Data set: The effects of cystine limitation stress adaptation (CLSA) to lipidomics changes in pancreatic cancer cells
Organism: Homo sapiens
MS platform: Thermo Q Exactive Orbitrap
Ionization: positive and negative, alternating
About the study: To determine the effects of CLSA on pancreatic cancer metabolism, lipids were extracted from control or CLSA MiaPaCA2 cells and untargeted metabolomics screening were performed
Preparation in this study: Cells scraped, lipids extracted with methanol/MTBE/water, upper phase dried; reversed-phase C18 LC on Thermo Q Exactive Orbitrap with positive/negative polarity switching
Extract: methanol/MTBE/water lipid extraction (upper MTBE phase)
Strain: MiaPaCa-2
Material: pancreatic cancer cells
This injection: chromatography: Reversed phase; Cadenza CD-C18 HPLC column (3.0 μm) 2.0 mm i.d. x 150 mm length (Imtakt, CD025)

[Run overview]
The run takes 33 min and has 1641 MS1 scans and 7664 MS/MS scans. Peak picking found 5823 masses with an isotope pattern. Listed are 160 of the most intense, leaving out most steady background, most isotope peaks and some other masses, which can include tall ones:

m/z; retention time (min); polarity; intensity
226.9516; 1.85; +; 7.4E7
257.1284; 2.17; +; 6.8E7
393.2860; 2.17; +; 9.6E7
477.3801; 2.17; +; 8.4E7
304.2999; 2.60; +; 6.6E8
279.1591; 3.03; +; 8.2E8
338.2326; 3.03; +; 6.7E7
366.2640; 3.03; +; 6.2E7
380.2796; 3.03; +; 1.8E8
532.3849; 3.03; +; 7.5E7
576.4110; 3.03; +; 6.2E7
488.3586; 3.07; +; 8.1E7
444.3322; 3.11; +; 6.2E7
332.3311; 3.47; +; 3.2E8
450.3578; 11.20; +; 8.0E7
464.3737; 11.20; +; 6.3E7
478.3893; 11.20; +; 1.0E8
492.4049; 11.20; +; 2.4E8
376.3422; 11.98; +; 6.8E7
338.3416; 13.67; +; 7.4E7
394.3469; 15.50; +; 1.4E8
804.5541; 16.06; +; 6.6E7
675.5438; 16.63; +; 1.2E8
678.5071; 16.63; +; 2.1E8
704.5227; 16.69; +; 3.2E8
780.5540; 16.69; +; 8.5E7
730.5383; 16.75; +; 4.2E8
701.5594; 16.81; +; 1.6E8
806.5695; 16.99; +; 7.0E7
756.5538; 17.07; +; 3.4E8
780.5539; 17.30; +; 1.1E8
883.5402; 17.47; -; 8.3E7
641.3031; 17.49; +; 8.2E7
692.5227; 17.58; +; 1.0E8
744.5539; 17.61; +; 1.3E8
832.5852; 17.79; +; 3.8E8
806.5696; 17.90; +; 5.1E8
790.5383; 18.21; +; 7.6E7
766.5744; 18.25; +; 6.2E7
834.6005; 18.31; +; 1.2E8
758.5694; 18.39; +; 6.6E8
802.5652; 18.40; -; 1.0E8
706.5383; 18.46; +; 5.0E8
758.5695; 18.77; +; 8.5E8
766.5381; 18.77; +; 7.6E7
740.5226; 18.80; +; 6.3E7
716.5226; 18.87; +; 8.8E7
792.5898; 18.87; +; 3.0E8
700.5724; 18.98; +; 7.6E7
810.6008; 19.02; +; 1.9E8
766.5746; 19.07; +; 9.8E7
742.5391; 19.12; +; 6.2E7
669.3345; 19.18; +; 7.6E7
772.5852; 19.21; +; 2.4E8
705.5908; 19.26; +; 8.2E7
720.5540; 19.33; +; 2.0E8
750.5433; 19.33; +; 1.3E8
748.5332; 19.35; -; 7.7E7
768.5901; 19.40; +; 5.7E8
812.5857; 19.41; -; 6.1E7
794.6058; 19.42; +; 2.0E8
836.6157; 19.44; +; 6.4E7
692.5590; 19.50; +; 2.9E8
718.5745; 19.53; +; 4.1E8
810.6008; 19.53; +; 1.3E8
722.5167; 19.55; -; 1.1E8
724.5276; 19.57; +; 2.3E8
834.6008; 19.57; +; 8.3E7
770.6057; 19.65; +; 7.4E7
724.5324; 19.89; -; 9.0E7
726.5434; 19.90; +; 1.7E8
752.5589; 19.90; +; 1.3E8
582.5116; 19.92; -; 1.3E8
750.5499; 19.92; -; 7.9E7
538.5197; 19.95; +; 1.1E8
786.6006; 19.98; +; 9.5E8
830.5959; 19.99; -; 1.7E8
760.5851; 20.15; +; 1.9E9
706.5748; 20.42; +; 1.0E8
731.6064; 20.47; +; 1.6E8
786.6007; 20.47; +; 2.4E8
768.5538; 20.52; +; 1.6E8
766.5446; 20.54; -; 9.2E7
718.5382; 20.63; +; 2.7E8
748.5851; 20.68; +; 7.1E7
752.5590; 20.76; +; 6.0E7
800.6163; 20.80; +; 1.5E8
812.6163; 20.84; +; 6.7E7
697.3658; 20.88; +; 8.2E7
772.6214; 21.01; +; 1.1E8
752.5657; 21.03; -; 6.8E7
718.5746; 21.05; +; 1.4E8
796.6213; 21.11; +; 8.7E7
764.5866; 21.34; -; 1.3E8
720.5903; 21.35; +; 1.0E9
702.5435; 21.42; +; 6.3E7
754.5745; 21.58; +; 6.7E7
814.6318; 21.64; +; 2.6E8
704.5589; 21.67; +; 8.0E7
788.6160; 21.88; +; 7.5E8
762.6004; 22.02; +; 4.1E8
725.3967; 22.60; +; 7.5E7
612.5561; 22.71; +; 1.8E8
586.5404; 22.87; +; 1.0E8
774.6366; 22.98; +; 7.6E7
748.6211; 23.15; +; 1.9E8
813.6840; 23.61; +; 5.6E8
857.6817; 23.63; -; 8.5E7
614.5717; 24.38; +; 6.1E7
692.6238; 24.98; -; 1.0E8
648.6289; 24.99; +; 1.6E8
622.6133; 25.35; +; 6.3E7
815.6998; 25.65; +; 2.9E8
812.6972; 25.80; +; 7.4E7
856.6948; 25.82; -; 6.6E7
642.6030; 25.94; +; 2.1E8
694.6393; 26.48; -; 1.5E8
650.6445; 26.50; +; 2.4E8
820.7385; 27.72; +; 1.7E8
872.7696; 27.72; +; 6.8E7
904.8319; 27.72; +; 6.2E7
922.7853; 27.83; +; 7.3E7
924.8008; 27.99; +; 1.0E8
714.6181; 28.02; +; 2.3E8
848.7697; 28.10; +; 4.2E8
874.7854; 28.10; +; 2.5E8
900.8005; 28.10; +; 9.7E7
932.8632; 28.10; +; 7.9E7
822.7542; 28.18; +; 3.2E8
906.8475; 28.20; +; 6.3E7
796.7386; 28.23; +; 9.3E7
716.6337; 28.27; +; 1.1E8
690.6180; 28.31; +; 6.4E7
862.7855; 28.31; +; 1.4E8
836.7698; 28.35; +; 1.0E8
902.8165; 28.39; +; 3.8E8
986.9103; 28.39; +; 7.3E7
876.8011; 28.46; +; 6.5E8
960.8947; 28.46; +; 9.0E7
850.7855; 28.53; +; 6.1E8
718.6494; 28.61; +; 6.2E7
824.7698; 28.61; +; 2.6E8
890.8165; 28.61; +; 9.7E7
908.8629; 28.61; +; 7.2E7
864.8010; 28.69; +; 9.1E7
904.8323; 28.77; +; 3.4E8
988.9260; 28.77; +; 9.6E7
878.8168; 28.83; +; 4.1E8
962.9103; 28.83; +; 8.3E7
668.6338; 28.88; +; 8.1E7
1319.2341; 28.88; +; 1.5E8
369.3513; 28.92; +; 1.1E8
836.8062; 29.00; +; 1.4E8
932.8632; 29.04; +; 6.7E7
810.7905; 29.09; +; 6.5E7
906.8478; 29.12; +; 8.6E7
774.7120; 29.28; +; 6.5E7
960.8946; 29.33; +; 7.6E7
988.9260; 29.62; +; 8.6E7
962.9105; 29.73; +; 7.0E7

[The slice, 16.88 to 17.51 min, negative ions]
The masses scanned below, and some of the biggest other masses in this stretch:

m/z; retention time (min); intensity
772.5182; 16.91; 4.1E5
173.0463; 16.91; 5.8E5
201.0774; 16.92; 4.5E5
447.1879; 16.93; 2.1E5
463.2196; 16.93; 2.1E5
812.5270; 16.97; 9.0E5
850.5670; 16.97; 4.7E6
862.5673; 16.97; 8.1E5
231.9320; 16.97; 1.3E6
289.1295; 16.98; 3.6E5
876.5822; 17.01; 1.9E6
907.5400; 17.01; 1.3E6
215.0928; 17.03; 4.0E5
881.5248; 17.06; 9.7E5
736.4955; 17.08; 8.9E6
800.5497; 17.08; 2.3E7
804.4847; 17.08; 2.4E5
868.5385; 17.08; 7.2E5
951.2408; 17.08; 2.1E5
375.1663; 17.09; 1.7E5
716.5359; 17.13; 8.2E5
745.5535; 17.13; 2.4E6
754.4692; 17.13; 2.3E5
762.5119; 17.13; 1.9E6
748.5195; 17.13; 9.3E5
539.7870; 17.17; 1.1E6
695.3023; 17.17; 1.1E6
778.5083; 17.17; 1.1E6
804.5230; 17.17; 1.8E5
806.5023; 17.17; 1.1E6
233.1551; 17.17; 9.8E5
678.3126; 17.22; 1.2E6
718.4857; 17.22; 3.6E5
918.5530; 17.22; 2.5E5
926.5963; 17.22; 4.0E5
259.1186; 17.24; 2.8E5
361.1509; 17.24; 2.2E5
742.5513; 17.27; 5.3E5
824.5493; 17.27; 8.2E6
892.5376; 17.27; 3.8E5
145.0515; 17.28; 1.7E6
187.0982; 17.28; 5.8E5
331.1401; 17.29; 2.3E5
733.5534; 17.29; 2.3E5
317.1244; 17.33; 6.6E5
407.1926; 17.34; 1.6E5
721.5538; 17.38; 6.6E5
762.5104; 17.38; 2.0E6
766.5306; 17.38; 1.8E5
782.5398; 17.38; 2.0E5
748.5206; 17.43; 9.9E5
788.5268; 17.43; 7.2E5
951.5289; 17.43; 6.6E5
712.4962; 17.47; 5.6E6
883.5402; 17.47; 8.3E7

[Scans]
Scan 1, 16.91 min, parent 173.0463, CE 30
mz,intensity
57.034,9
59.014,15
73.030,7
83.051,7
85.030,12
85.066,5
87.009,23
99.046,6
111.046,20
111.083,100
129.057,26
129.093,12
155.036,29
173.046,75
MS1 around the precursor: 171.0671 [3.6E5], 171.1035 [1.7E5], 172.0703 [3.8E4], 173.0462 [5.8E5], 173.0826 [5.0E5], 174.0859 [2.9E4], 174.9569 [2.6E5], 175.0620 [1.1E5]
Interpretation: The ion is C7H9O5-. Estimated probability 0.91.
Annotated peaks: m/z 173.046 precursor; m/z 155.036 C7H7O4- loss of H2O; m/z 129.057 C6H9O3- loss of CO2; m/z 111.046 C6H7O2- loss of CH2O3; m/z 87.009 C3H3O3- loss of C4H6O2; m/z 85.066 C5H9O- loss of C2O4; m/z 85.030 C4H5O2- loss of C3H4O3; m/z 83.051 C5H7O- loss of C2H2O4; m/z 73.030 C3H5O2-; m/z 59.014 C2H3O2-; m/z 57.034 C3H5O-

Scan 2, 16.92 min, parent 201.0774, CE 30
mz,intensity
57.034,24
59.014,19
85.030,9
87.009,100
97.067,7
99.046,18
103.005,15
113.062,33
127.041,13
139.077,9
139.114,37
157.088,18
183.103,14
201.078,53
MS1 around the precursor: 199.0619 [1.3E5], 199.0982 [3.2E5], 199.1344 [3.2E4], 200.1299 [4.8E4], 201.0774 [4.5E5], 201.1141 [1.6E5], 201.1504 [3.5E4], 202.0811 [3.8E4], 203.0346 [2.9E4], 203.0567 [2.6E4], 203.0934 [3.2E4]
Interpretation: Tentative composition C9H13O5-. Estimated probability 0.85.
Annotated peaks: m/z 201.078 precursor; m/z 157.088 C8H13O3- loss of CO2; m/z 139.077 C8H11O2- loss of CH2O3; m/z 113.062 C6H9O2- loss of C3H4O3; m/z 103.005 C3H3O4- loss of C6H10O; m/z 99.046 C5H7O2-; m/z 97.067 C6H9O-; m/z 87.009 C3H3O3-; m/z 85.030 C4H5O2-; m/z 59.014 C2H3O2-; m/z 57.034 C3H5O-

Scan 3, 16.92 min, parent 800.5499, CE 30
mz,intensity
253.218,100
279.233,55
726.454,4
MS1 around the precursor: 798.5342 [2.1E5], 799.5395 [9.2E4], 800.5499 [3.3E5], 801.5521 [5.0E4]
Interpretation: Ion C43H79NO10P-, likely [M+HCOO]- of C42H78NO8P; structure open. Estimated probability 0.97.
Annotated peaks: m/z 279.233 C18H31O2-; m/z 253.218 C16H29O2-

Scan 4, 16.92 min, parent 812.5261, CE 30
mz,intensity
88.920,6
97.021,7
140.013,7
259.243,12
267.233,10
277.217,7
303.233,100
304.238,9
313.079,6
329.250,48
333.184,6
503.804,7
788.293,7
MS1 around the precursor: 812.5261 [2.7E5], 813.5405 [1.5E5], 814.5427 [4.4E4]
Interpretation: Fragments are those of a phosphatidylethanolamine. Mass fits PE 20:4_22:5, C47H76NO8P, as [M-H]-.
Annotated peaks: m/z 333.184 C16H30O5P-; m/z 329.250 C22H33O2-; m/z 303.233 C20H31O2-; m/z 277.217 C18H29O2-; m/z 267.233 C17H31O2-; m/z 259.243 C19H31-; m/z 140.013 C2H7NO4P-

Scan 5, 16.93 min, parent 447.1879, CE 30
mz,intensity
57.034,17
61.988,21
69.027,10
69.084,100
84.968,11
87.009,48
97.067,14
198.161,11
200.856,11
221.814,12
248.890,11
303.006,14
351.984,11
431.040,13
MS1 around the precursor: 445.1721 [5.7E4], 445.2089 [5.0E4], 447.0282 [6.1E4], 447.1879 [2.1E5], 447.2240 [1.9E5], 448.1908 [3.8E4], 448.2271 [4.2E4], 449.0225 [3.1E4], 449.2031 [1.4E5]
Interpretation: By mass alone: 97.067 C6H9O-, 87.009 C3H3O3-, 57.034 C3H5O-. The spectrum may be mixed.

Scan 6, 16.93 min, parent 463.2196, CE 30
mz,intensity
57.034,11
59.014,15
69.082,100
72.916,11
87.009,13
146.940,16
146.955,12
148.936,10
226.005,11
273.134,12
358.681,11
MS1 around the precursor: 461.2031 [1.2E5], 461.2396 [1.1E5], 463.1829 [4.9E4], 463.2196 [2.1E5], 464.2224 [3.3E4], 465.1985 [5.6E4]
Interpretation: Tentative composition C21H35O11-. A better scan would help confirm this. Some main peaks are unassigned, so the spectrum may be mixed.

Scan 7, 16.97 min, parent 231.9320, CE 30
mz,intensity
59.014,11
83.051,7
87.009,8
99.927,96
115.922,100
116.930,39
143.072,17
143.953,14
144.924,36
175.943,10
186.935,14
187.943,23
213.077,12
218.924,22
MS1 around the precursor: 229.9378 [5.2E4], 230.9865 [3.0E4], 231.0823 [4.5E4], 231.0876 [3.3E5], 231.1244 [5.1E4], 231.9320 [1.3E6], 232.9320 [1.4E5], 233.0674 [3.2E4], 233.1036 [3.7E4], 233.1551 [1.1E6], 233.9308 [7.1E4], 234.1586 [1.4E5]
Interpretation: Likely inorganic or metal-containing ion. Estimated probability 0.80.

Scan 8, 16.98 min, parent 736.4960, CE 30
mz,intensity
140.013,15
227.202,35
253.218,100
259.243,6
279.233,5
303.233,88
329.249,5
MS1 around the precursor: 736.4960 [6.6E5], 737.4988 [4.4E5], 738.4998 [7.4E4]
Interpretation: [M-H]- of PE 16:1_20:4, C41H72NO8P (rule-based lipid annotation). Double-bond positions are not determined.
Annotated peaks: m/z 329.249 C22H33O2-; m/z 303.233 C20H31O2-; m/z 279.233 C18H31O2-; m/z 259.243 C19H31-; m/z 253.218 C16H29O2-; m/z 227.202 C14H27O2-; m/z 140.013 C2H7NO4P-

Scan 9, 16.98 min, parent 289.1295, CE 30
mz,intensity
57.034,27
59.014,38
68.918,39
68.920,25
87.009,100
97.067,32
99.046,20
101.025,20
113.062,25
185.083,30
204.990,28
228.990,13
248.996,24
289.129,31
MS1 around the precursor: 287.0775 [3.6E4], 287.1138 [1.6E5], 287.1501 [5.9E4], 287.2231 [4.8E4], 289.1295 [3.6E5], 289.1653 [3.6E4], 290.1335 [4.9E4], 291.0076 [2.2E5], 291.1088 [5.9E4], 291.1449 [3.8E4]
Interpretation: Tentative composition C13H21O7-. Estimated probability 0.72.
Annotated peaks: m/z 289.129 precursor; m/z 185.083 C9H13O4-; m/z 101.025 C4H5O3-; m/z 99.046 C5H7O2-; m/z 97.067 C6H9O-; m/z 87.009 C3H3O3-; m/z 59.014 C2H3O2-; m/z 57.034 C3H5O-

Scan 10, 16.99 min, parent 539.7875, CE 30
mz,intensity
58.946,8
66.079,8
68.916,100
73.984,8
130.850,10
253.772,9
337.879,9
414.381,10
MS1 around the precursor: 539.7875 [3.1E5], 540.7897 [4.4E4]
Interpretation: Likely inorganic or metal-containing ion. Estimated probability 0.65.

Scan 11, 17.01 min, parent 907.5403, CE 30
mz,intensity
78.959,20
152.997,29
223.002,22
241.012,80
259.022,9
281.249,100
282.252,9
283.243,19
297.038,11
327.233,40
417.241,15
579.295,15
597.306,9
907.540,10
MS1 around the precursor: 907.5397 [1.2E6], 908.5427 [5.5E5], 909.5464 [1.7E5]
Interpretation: [M-H]- of PI 40:7, C49H81O13P. Estimated probability 0.97.
Annotated peaks: m/z 907.540 precursor; m/z 579.295 C27H48O11P-; m/z 417.241 C21H38O6P-; m/z 327.233 C22H31O2-; m/z 297.038 C9H14O9P-; m/z 283.243 C21H31-; m/z 281.249 C18H33O2-; m/z 259.022 C6H12O9P-; m/z 241.012 C6H10O8P-; m/z 223.002 C6H8O7P-; m/z 152.997 C3H6O5P-; m/z 78.959 O3P-

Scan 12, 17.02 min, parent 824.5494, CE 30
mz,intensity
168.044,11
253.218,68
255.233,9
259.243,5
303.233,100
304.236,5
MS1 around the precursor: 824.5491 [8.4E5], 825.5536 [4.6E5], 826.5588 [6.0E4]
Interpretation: Ion C45H79NO10P-, likely [M+HCOO]- of C44H78NO8P; structure open. Estimated probability 0.96. Likely class: Glycerophospholipids.
Annotated peaks: m/z 303.233 C20H31O2-; m/z 259.243 C19H31-; m/z 255.233 C16H31O2-; m/z 253.218 C16H29O2-; m/z 168.044 C4H11NO4P-

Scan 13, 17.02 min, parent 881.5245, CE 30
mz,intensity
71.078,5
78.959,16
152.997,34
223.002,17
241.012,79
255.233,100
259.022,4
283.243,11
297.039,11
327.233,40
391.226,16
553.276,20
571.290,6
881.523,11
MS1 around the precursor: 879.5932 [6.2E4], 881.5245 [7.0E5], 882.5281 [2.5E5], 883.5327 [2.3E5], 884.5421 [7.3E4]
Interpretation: Ion C47H78O13P-, likely [M-H]- of C47H79O13P; structure open. Estimated probability 0.99. Likely class: Glycerophospholipids.
Annotated peaks: m/z 881.523 precursor; m/z 553.276 C25H46O11P-; m/z 391.226 C19H36O6P-; m/z 327.233 C22H31O2-; m/z 297.039 C9H14O9P-; m/z 283.243 C21H31-; m/z 259.022 C6H12O9P-; m/z 255.233 C16H31O2-; m/z 241.012 C6H10O8P-; m/z 223.002 C6H8O7P-; m/z 152.997 C3H6O5P-; m/z 78.959 O3P-

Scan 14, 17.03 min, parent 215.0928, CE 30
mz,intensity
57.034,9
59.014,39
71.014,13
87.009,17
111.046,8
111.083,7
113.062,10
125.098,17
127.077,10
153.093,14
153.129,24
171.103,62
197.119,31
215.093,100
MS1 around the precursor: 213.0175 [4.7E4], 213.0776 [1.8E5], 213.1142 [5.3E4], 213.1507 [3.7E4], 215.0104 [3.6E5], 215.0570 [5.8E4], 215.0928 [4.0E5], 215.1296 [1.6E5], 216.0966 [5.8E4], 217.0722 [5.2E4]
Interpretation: Tentative composition C10H15O5-. This spectrum alone may not be enough to confirm it. Estimated probability 0.70. The spectrum may be mixed.
Annotated peaks: m/z 215.093 precursor; m/z 171.103 C9H15O3- loss of CO2; m/z 153.093 C9H13O2- loss of CH2O3; m/z 127.077 C7H11O2- loss of C3H4O3; m/z 125.098 C8H13O- loss of C2H2O4; m/z 113.062 C6H9O2-; m/z 111.083 C7H11O-; m/z 111.046 C6H7O2-; m/z 87.009 C3H3O3-; m/z 71.014 C3H3O2-; m/z 59.014 C2H3O2-; m/z 57.034 C3H5O-

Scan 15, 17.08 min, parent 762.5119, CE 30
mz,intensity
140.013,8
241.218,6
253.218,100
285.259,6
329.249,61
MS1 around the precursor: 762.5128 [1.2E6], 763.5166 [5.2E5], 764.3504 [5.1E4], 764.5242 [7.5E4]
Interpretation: [M-H]- of PE 16:1_22:5, C43H74NO8P (rule-based lipid annotation).
Annotated peaks: m/z 329.249 C22H33O2-; m/z 285.259 C21H33-; m/z 253.218 C16H29O2-; m/z 241.218 C15H29O2-; m/z 140.013 C2H7NO4P-

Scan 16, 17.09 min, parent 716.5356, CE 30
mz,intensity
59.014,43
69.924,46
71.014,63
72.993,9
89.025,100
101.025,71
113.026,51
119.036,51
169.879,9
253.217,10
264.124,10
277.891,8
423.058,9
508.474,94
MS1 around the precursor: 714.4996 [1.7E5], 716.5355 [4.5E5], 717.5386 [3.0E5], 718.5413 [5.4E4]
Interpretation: By mass alone: 89.025 C3H5O3-, 72.993 C2HO3-, 71.014 C3H3O2-, 59.014 C2H3O2-. Possible markers: 89.025 (lactate).

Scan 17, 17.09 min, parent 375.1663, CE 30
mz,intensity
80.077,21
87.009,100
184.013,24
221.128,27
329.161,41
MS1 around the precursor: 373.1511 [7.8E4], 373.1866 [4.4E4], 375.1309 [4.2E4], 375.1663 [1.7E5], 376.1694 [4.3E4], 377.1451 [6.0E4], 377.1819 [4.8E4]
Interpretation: Tentative composition C17H27O9-. Estimated probability 0.89.
Annotated peaks: m/z 329.161 C16H25O7- loss of CH2O2; m/z 87.009 C3H3O3-

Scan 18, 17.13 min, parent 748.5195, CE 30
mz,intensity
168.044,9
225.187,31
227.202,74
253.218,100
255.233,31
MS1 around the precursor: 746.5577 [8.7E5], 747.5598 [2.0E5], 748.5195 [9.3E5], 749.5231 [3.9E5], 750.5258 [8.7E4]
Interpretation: Candidate ion formulas, none certain: C39H74NO12- 0.39.

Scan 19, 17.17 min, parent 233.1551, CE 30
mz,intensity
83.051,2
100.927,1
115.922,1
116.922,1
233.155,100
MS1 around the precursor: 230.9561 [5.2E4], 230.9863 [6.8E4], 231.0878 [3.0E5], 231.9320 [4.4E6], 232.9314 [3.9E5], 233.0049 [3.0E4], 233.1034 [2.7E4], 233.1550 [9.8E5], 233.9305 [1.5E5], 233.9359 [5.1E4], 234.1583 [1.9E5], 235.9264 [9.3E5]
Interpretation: The ion is C15H21O2-.

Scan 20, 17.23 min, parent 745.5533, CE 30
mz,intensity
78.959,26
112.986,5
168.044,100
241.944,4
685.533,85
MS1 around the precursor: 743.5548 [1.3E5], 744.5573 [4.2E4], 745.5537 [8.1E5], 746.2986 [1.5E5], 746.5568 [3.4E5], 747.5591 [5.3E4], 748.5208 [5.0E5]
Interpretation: Level 3: SM 34:2;O2 | C39H77N2O6P | [M+HCOO]-.
Annotated peaks: m/z 685.533 C38H74N2O6P- loss of C2H4O2; m/z 168.044 C4H11NO4P-; m/z 78.959 O3P-

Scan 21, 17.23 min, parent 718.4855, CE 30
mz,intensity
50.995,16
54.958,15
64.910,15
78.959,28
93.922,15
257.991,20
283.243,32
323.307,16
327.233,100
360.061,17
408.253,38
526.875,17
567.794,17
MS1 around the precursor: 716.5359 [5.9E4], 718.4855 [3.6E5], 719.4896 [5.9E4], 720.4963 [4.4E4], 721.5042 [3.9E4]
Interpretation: [M-H]- of PE O-36:7, C41H70NO7P. A better scan would help confirm this. Estimated probability 0.90.
Annotated peaks: m/z 327.233 C22H31O2-; m/z 283.243 C21H31-; m/z 78.959 O3P-

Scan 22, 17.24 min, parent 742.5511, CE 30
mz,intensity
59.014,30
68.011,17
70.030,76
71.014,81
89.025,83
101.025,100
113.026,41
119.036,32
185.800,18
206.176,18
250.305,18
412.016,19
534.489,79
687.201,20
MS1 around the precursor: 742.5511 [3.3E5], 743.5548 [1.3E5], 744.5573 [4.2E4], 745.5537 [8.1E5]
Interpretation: By mass alone: 89.025 C3H5O3-, 71.014 C3H3O2-, 70.030 C3H4NO-, 59.014 C2H3O2-. Possible markers: 89.025 (lactate).

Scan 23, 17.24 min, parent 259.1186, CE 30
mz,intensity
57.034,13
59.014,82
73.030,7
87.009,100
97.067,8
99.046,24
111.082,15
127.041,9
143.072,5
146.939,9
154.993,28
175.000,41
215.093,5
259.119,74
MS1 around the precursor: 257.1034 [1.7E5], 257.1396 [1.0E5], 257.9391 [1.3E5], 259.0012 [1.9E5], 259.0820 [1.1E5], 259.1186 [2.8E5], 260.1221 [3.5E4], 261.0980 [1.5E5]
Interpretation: Tentative composition C12H19O6-. Estimated probability 0.82. The spectrum may be mixed.
Annotated peaks: m/z 259.119 precursor; m/z 215.093 C10H15O5- loss of C2H4O; m/z 143.072 C7H11O3-; m/z 127.041 C6H7O3-; m/z 111.082 C7H11O-; m/z 99.046 C5H7O2-; m/z 97.067 C6H9O-; m/z 87.009 C3H3O3-; m/z 73.030 C3H5O2-; m/z 59.014 C2H3O2-; m/z 57.034 C3H5O-

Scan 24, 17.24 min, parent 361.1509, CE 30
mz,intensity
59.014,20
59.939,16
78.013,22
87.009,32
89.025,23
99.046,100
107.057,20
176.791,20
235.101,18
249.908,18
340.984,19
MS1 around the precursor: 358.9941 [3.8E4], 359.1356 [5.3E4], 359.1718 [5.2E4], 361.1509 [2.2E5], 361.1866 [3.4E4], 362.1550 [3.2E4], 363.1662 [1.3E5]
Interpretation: By mass alone: 87.009 C3H3O3-, 59.014 C2H3O2-.

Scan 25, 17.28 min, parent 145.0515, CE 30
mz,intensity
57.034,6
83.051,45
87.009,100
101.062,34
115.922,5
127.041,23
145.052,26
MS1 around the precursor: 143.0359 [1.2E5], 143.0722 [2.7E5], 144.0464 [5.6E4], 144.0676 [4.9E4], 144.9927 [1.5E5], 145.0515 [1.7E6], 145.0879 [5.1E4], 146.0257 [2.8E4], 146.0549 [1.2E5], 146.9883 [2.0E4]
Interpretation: Tentative composition C6H9O4-. Estimated probability 0.90.
Annotated peaks: m/z 145.052 precursor; m/z 127.041 C6H7O3- loss of H2O; m/z 101.062 C5H9O2- loss of CO2; m/z 87.009 C3H3O3- loss of C3H6O; m/z 83.051 C5H7O- loss of CH2O3; m/z 57.034 C3H5O- loss of C3H4O3

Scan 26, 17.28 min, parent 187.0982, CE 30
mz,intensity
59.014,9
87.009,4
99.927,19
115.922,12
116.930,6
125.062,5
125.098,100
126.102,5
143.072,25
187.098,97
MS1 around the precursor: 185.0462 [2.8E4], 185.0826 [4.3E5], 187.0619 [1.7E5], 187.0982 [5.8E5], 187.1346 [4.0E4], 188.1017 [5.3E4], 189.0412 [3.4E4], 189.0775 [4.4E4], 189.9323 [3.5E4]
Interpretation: Tentative composition C9H15O4-. This spectrum alone may not be enough to confirm it. Estimated probability 0.71.
Annotated peaks: m/z 187.098 precursor; m/z 143.072 C7H11O3- loss of C2H4O; m/z 125.098 C8H13O- loss of CH2O3; m/z 125.062 C7H9O2- loss of C2H6O2; m/z 87.009 C3H3O3-; m/z 59.014 C2H3O2-

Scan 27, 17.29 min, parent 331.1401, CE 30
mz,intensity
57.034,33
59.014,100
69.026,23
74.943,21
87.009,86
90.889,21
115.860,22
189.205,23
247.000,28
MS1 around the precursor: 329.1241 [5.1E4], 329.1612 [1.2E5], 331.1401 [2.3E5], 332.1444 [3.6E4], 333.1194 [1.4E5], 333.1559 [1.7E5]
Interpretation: The ion is C15H23O8-. Estimated probability 0.96.
Annotated peaks: m/z 87.009 C3H3O3-; m/z 59.014 C2H3O2-; m/z 57.034 C3H5O-

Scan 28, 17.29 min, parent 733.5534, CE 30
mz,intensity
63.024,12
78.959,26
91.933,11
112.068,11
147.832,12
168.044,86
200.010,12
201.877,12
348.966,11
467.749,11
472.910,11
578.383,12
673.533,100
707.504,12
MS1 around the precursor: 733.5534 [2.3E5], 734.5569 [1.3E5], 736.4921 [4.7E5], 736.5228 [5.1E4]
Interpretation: Fragments are those of a sphingomyelin. Mass fits SM 33:1;O2, C38H77N2O6P, as [M+HCOO]-.
Annotated peaks: m/z 673.533 C37H74N2O6P- loss of C2H4O2; m/z 578.383 C29H57NO8P-; m/z 168.044 C4H11NO4P-; m/z 78.959 O3P-; m/z 63.024 C5H3-

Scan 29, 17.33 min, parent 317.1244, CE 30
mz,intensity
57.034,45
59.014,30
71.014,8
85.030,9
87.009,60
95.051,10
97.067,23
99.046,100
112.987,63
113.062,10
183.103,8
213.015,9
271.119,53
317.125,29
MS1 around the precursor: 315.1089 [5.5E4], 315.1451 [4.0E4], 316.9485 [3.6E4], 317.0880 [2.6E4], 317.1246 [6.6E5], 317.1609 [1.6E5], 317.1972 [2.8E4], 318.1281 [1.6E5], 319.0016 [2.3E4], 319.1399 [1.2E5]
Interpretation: The ion is C14H21O8-. Estimated probability 0.94.
Annotated peaks: m/z 317.125 precursor; m/z 271.119 C13H19O6- loss of CH2O2; m/z 183.103 C10H15O3-; m/z 113.062 C6H9O2-; m/z 99.046 C5H7O2-; m/z 97.067 C6H9O-; m/z 95.051 C6H7O-; m/z 87.009 C3H3O3-; m/z 85.030 C4H5O2-; m/z 71.014 C3H3O2-; m/z 59.014 C2H3O2-; m/z 57.034 C3H5O-

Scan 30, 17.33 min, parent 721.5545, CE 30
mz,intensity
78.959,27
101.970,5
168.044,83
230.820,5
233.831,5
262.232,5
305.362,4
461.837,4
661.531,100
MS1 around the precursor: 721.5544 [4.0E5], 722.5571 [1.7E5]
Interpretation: Level 3: SM 32:0;O2 | C37H77N2O6P | [M+HCOO]-. Sum composition; the individual chains are not resolved.
Annotated peaks: m/z 661.531 C36H74N2O6P- loss of C2H4O2; m/z 168.044 C4H11NO4P-; m/z 78.959 O3P-

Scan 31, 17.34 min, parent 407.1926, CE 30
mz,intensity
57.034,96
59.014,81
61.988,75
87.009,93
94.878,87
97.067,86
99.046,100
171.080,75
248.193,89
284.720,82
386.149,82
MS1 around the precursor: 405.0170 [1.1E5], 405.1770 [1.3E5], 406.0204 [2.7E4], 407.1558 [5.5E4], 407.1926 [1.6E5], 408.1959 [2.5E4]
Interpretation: Tentative composition C18H31O10-.

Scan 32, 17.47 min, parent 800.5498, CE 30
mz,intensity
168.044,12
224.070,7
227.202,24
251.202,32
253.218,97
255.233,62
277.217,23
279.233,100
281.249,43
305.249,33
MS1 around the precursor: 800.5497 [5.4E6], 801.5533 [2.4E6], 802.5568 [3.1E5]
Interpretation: Ion C43H79NO10P-, likely [M+HCOO]- of C42H78NO8P; structure open. Estimated probability 0.96.
Annotated peaks: m/z 305.249 C20H33O2-; m/z 281.249 C18H33O2-; m/z 279.233 C18H31O2-; m/z 277.217 C18H29O2-; m/z 255.233 C16H31O2-; m/z 253.218 C16H29O2-; m/z 251.202 C16H27O2-; m/z 227.202 C14H27O2-; m/z 224.070 C7H15NO5P-; m/z 168.044 C4H11NO4P-

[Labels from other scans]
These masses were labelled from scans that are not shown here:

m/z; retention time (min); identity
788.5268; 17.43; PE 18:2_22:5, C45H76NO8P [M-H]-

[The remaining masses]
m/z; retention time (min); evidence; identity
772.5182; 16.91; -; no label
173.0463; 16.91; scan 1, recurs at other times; C7H9O5- (perhaps background, or a peak's tail)
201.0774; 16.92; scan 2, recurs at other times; tentatively C9H13O5- (perhaps background, or a peak's tail)
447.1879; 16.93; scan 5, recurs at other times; no label (perhaps background, or a peak's tail)
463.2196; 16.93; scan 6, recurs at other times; tentatively C21H35O11- (the spectrum may be mixed) (perhaps background, or a peak's tail)
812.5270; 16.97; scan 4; PE 20:4_22:5, C47H76NO8P [M-H]-
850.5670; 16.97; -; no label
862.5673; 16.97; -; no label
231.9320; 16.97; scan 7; probably an inorganic or metal-containing ion
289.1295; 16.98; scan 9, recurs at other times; tentatively C13H21O7- (perhaps background, or a peak's tail)
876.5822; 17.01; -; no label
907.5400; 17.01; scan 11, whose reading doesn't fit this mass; no label
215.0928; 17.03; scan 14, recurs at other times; tentatively C10H15O5- (the spectrum may be mixed) (perhaps background, or a peak's tail)
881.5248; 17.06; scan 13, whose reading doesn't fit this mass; no label
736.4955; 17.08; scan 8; PE 16:1_20:4, C41H72NO8P [M-H]-
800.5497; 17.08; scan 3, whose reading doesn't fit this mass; no label
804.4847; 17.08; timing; probably [M-H+HCOONa]- of the molecule that gives 736.4955 (PE 16:1_20:4)
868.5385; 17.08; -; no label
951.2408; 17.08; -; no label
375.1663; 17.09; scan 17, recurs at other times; tentatively C17H27O9- (perhaps background, or a peak's tail)
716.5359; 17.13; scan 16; no label
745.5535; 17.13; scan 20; SM 34:2;O2, C39H77N2O6P [M+HCOO]-
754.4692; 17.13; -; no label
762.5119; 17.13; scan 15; PE 16:1_22:5, C43H74NO8P [M-H]-
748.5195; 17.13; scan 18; no label
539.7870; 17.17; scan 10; probably an inorganic or metal-containing ion
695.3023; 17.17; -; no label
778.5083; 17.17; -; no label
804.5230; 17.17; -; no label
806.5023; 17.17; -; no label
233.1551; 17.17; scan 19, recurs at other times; probably C15H21O2- (perhaps background, or a peak's tail)
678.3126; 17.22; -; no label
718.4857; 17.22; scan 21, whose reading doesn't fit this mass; no label
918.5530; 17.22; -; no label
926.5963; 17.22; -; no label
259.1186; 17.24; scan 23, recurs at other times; tentatively C12H19O6- (the spectrum may be mixed) (perhaps background, or a peak's tail)
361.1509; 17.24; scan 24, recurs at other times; no label (perhaps background, or a peak's tail)
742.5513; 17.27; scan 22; no label
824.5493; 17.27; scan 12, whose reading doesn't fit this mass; no label
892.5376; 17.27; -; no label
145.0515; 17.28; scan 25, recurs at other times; tentatively C6H9O4- (perhaps background, or a peak's tail)
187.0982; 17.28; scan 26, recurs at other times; tentatively C9H15O4- (perhaps background, or a peak's tail)
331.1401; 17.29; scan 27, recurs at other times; C15H23O8- (perhaps background, or a peak's tail)
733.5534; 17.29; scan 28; SM 33:1;O2, C38H77N2O6P [M+HCOO]-
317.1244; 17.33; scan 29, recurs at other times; C14H21O8- (perhaps background, or a peak's tail)
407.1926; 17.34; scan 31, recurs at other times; tentatively C18H31O10- (perhaps background, or a peak's tail)
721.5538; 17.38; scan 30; SM 32:0;O2, C37H77N2O6P [M+HCOO]-
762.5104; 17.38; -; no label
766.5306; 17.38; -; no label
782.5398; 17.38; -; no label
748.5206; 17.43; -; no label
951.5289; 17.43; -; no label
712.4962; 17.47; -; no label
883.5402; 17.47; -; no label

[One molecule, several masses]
- At 17.08 min, 2 masses probably come from one molecule, PE 16:1_20:4 (C41H72NO8P): 736.4955 [M-H]- and 804.4847 [M-H+HCOONa]-.